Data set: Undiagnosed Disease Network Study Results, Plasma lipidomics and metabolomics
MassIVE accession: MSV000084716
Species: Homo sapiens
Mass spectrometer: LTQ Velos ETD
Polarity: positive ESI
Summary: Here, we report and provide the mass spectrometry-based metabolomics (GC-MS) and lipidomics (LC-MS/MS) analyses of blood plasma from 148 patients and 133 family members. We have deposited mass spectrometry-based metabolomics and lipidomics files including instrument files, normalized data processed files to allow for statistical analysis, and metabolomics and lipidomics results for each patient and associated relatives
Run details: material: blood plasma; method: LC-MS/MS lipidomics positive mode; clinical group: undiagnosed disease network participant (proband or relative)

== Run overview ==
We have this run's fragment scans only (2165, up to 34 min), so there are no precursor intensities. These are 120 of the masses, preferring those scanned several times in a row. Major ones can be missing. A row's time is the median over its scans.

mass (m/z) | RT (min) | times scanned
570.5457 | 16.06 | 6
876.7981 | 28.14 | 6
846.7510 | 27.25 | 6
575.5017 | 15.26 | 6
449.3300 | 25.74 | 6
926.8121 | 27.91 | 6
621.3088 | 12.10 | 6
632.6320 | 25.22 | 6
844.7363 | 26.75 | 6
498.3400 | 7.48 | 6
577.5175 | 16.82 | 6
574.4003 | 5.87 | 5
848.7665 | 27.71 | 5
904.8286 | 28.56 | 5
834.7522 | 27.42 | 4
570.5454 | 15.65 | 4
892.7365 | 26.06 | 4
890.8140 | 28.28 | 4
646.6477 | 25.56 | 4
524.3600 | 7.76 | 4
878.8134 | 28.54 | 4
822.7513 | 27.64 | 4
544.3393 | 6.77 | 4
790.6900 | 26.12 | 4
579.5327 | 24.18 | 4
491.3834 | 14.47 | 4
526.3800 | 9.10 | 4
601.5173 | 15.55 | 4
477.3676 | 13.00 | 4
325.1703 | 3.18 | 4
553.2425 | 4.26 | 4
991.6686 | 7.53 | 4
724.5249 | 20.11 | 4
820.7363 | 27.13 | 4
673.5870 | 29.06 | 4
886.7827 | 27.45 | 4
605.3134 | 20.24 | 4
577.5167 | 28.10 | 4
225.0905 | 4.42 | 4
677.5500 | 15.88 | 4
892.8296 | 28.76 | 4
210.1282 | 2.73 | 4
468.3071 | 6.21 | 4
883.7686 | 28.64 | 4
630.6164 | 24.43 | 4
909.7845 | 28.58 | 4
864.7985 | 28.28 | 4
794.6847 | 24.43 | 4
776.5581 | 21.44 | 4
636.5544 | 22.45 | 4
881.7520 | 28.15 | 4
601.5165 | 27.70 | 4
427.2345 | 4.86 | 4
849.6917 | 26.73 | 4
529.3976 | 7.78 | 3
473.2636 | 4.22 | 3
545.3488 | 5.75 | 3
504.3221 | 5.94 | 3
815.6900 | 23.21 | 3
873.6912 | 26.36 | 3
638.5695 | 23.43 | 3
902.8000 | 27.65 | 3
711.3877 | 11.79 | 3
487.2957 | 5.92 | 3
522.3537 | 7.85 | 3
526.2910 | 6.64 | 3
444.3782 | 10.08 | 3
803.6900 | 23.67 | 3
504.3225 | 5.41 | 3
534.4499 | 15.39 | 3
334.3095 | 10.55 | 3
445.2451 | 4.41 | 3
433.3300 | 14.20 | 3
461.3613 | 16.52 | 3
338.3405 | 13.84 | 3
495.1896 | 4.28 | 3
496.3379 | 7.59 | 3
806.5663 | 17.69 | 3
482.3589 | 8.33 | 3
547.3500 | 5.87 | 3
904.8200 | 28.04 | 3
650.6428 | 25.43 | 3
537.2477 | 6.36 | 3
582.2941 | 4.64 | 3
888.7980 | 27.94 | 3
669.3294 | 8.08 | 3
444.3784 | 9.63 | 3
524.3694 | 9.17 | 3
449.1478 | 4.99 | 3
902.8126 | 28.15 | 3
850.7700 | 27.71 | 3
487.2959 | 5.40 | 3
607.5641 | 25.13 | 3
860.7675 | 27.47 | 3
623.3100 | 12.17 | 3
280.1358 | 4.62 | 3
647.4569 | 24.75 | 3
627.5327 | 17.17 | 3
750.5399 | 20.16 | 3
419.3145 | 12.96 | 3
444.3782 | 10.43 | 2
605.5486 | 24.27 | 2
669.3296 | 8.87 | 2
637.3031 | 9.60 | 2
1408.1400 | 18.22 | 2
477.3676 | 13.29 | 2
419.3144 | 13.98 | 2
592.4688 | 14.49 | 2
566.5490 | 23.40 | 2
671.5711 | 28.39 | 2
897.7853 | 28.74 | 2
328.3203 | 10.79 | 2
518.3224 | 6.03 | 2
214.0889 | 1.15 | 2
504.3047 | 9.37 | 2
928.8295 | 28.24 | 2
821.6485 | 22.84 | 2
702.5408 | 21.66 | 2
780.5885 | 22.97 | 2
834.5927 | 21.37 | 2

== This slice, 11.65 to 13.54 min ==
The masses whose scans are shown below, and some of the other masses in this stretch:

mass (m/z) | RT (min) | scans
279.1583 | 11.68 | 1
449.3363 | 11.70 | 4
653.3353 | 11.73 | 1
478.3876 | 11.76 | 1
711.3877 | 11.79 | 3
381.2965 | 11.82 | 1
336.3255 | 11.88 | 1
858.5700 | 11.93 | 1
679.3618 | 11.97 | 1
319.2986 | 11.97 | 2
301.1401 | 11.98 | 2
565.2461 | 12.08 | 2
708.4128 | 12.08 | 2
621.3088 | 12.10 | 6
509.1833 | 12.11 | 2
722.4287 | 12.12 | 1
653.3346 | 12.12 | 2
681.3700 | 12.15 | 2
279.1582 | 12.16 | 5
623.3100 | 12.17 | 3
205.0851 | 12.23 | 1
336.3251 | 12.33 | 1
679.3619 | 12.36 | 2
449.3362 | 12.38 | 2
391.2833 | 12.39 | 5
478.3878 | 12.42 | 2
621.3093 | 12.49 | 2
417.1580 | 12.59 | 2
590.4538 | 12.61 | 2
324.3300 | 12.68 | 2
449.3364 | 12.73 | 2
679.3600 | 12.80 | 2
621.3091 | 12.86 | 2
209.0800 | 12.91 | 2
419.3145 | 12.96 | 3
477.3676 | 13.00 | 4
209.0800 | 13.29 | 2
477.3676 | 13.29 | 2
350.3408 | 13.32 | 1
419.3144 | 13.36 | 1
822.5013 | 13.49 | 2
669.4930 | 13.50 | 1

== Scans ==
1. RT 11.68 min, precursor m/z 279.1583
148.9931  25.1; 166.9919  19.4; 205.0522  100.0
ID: Ion formula C16H23O4+; adduct and structure open. This scan alone may not settle the call. Much of the strong signal is not assigned to this ion.

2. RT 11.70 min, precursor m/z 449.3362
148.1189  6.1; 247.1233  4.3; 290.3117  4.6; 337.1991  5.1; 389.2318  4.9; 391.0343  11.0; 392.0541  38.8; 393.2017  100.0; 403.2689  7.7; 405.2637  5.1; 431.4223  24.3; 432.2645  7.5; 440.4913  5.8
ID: Tentative composition C26H45N2O4+. This scan alone may not settle the call. Much of the strong signal is not assigned to this ion.

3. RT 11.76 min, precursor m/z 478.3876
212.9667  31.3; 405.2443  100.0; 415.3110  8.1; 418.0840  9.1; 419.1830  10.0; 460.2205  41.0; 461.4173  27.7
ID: Tentative composition C29H52NO4+. This scan alone may not settle the call. Much of the strong signal is not assigned to this ion.

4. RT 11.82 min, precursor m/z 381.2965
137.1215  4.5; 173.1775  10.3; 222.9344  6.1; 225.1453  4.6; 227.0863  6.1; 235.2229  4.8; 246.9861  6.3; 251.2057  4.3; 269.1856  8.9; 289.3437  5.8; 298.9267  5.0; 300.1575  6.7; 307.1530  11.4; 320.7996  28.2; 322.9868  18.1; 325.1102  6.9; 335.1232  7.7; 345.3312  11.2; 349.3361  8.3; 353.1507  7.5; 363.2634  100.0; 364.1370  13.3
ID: Tentative composition C21H42NaO4+. This scan alone may not settle the call. Much of the strong signal is not assigned to this ion.

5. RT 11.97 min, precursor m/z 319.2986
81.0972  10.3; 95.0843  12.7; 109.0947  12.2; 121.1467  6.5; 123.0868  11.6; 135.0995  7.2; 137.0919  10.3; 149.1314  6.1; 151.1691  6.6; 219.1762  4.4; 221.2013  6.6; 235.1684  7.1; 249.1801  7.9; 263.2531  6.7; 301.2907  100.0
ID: Ion formula C22H39O+; adduct and structure open. This scan alone may not settle the call.

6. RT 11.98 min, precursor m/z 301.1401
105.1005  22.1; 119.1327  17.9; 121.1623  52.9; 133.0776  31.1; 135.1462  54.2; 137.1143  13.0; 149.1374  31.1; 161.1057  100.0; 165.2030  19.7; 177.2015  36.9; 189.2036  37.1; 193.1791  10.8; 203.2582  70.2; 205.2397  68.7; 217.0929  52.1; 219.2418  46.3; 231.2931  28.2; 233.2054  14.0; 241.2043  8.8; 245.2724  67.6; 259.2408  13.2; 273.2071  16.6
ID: Ion formula C16H22NaO4+; adduct and structure open. This scan alone may not settle the call.

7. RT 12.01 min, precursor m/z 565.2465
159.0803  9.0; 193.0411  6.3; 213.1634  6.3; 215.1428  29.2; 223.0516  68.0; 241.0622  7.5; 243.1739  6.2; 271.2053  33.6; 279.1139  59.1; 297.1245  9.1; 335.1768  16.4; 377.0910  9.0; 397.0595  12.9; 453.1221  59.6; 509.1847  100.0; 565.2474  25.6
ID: Tentative composition C29H43O7P2+.
Assigned peaks: 159.0803: C11H11O+ | 213.1634: C16H21+ | 215.1428: C15H19O+ | 223.0516: C11H12O3P+ | 241.0622: C11H14O4P+ | 243.1739: C17H23O+ | 271.2053: C19H27O+ | 279.1139: C15H20O3P+ | 297.1245: C15H22O4P+ | 335.1768: C19H28O3P+ | 377.0910: C15H23O7P2+ | 397.0595: C17H19O7P2+ | 453.1221: C21H27O7P2+ | 509.1847: C25H35O7P2+ (C4H8 lost) | 565.2474: C29H43O7P2+ (precursor)

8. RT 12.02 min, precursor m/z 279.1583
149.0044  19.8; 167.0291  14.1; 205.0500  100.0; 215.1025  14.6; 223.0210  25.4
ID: Ion formula C16H23O4+; adduct and structure open. This scan alone may not settle the call. Much of the strong signal is not assigned to this ion.

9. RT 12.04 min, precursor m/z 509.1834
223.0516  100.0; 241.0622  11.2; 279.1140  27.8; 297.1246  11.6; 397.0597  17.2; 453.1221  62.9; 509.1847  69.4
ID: Likely metal adduct ion.

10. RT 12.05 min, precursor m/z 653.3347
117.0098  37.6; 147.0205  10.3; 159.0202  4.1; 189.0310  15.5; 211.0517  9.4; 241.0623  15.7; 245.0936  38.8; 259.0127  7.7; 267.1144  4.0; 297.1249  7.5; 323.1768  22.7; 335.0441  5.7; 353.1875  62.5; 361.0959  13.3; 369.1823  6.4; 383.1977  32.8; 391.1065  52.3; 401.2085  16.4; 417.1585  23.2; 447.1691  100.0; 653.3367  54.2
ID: Tentative composition C34H55O8P2+.
Assigned peaks: 147.0205: C5H8O3P+ | 159.0202: C6H8O3P+ | 189.0310: C7H10O4P+ | 211.0517: C10H12O3P+ | 241.0623: C11H14O4P+ | 245.0936: C11H18O4P+ | 259.0127: C6H13O7P2+ | 267.1144: C14H20O3P+ | 297.1249: C15H22O4P+ | 323.1768: C18H28O3P+ | 335.0441: C12H17O7P2+ | 353.1875: C19H30O4P+ | 361.0959: C15H23O6P2+ | 369.1823: C19H30O5P+ | 383.1977: C20H32O5P+ | 391.1065: C16H25O7P2+ | 417.1585: C19H31O6P2+ | 447.1691: C20H33O7P2+ | 653.3367: C34H55O8P2+ (precursor)

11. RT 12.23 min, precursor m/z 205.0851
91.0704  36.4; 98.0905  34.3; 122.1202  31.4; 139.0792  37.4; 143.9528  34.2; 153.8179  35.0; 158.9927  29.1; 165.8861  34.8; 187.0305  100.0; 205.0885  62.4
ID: Tentative composition C12H13O3+. This scan alone may not settle the call.

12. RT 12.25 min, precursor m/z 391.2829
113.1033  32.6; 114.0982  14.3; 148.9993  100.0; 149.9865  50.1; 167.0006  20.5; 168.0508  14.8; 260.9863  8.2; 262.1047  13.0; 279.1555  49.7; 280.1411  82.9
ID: Tentative composition C24H39O4+. This scan alone may not settle the call. Much of the strong signal is not assigned to this ion.

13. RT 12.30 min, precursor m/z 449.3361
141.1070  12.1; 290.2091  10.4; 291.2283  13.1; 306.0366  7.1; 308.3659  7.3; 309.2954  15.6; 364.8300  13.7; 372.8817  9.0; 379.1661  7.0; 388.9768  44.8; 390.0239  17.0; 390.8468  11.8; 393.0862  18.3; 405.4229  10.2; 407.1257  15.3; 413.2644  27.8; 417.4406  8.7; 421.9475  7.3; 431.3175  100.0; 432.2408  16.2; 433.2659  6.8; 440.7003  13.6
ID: Tentative composition C26H45N2O4+. Much of the strong signal is not assigned to this ion.

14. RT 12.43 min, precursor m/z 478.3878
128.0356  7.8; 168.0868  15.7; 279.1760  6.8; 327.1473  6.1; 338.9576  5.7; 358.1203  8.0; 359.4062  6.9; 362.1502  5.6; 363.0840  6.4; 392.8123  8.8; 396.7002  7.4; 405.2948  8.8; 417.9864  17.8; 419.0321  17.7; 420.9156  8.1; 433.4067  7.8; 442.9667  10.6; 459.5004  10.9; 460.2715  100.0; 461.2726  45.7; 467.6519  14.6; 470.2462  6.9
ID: Tentative composition C29H52NO4+. Much of the strong signal is not assigned to this ion.

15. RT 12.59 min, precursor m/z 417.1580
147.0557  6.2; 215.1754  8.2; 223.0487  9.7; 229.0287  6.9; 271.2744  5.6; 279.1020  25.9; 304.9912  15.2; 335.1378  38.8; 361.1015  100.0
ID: Tentative composition C19H31O6P2+. This scan alone may not settle the call. Much of the strong signal is not assigned to this ion.

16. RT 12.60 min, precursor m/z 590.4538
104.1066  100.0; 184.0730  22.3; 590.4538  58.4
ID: Tentatively the lipid LPC O-24:2 (C32H64NO6P, [M+H]+).
Assigned peaks: 104.1066: C5H14NO+ | 184.0730: C5H15NO4P+ | 590.4538: C32H65NO6P+ (precursor)

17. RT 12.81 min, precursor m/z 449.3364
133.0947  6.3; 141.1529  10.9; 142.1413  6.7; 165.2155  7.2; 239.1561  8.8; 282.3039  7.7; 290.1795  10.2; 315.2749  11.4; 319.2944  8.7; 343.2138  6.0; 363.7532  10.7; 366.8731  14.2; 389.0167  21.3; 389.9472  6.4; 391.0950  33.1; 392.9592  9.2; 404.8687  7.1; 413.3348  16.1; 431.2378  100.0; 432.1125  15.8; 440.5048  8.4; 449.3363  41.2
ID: Tentative composition C26H45N2O4+. This scan alone may not settle the call. Much of the strong signal is not assigned to this ion.

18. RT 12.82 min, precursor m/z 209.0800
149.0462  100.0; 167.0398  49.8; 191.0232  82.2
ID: Tentative composition C11H13O4+. This scan alone may not settle the call. Much of the strong signal is not assigned to this ion.

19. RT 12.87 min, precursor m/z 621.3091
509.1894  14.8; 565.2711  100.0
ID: Ion formula C33H51O7P2+; adduct and structure open. This scan alone may not settle the call. Much of the strong signal is not assigned to this ion.

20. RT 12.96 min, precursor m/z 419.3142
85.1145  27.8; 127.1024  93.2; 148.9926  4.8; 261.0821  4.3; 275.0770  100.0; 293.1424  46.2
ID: Tentative composition C26H43O4+. This scan alone may not settle the call. Much of the strong signal is not assigned to this ion.

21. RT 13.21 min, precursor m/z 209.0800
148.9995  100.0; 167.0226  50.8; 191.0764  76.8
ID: Ion formula C11H13O4+; adduct and structure open. This scan alone may not settle the call. Much of the strong signal is not assigned to this ion.

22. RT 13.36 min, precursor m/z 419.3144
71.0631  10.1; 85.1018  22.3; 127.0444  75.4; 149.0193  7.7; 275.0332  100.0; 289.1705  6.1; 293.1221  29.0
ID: Ion formula C26H43O4+; adduct and structure open. This scan alone may not settle the call. Much of the strong signal is not assigned to this ion.

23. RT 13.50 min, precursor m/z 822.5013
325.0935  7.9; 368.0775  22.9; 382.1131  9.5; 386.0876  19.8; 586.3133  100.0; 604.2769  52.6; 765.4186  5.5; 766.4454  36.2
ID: C48H69N3NaO7+; most likely C48H69N3O7 as [M+Na]+. No structure assigned. This scan alone may not settle the call.
Possible structures for C48H69N3O7 [M+Na]+ (probability): CC(C)(C)c1cc(Cn2c(=O)n(Cc3cc(C(C)(C)C)c(O)c(C(C)(C)C)c3)c(=O)n(Cc3cc(C(C)(C)C)c(O)c(C(C)(C)CO)c3)c2=O)cc(C(C)(C)C)c1O (in silico) 5% | CC(C)(C)c1cc(Cn2c(=O)n(Cc3cc(C(C)(C)C)c(O)c(C(C)(C)C)c3)c(=O)n(C(O)c3cc(C(C)(C)C)c(O)c(C(C)(C)C)c3)c2=O)cc(C(C)(C)C)c1O (in silico) 3% | CC(C)(C)c1cc(Cn2c(=O)n(Cc3cc(C(C)(C)C)c(O)c(C(C)(C)C)c3)c(=O)n(Cc3cc(C(C)(C)C)c(O)c(C(C)(C)C)c3O)c2=O)cc(C(C)(C)C)c1O (in silico) 3% | none of these 89%
Assigned peaks: 325.0935: C19H14N2NaO2+

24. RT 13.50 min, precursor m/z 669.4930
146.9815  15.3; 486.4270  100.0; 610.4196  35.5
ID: Tentatively the lipid SM 30:1;O2 (C35H71N2O6P, [M+Na]+).
Assigned peaks: 146.9815: C2H5NaO4P+ | 486.4270: C30H57NNaO2+ | 610.4196: C32H62NNaO6P+ (C3H9N lost)

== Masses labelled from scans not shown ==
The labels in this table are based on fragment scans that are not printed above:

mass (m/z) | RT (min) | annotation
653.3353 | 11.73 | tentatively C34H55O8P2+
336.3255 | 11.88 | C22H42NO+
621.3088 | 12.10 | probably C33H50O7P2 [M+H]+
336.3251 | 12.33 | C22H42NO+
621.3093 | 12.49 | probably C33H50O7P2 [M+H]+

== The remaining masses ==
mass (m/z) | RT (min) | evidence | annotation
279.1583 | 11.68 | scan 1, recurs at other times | probably C16H23O4+ (the spectrum may be mixed) (perhaps background, or a peak's tail)
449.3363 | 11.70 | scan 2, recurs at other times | tentatively C26H45N2O4+ (the spectrum may be mixed) (perhaps background, or a peak's tail)
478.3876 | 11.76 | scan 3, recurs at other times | tentatively C29H52NO4+ (the spectrum may be mixed) (perhaps background, or a peak's tail)
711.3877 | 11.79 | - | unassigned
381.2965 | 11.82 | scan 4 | tentatively C21H42NaO4+ (the spectrum may be mixed)
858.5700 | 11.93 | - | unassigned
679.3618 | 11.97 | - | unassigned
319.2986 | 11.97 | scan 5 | probably C22H39O+
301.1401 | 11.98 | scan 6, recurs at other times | probably C16H22NaO4+ (perhaps background, or a peak's tail)
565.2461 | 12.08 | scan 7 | tentatively C29H43O7P2+
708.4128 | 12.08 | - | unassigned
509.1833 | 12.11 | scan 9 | probably a metal adduct ion
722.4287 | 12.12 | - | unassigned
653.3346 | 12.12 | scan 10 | tentatively C34H55O8P2+
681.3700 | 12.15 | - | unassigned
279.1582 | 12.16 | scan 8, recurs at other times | probably C16H23O4+ (the spectrum may be mixed) (perhaps background, or a peak's tail)
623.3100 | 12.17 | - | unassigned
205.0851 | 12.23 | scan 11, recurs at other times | tentatively C12H13O3+ (perhaps background, or a peak's tail)
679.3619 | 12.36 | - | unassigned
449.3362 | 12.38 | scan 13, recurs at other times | tentatively C26H45N2O4+ (the spectrum may be mixed) (perhaps background, or a peak's tail)
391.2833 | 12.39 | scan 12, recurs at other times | tentatively C24H39O4+ (the spectrum may be mixed) (perhaps background, or a peak's tail)
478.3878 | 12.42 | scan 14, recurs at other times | tentatively C29H52NO4+ (the spectrum may be mixed) (perhaps background, or a peak's tail)
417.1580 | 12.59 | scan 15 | tentatively C19H31O6P2+ (the spectrum may be mixed)
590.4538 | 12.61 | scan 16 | tentatively LPC O-24:2, C32H64NO6P [M+H]+
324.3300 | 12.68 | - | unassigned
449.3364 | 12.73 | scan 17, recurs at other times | tentatively C26H45N2O4+ (the spectrum may be mixed) (perhaps background, or a peak's tail)
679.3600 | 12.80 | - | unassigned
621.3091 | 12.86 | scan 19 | probably C33H51O7P2+ (the spectrum may be mixed)
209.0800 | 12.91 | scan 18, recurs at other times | tentatively C11H13O4+ (the spectrum may be mixed) (perhaps background, or a peak's tail)
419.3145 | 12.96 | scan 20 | tentatively C26H43O4+ (the spectrum may be mixed)
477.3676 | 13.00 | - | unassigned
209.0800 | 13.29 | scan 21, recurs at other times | probably C11H13O4+ (the spectrum may be mixed) (perhaps background, or a peak's tail)
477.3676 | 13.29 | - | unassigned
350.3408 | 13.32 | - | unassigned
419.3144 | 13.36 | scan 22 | probably C26H43O4+ (the spectrum may be mixed)
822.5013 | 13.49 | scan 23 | probably C48H69N3O7 [M+Na]+
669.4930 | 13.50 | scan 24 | tentatively SM 30:1;O2, C35H71N2O6P [M+Na]+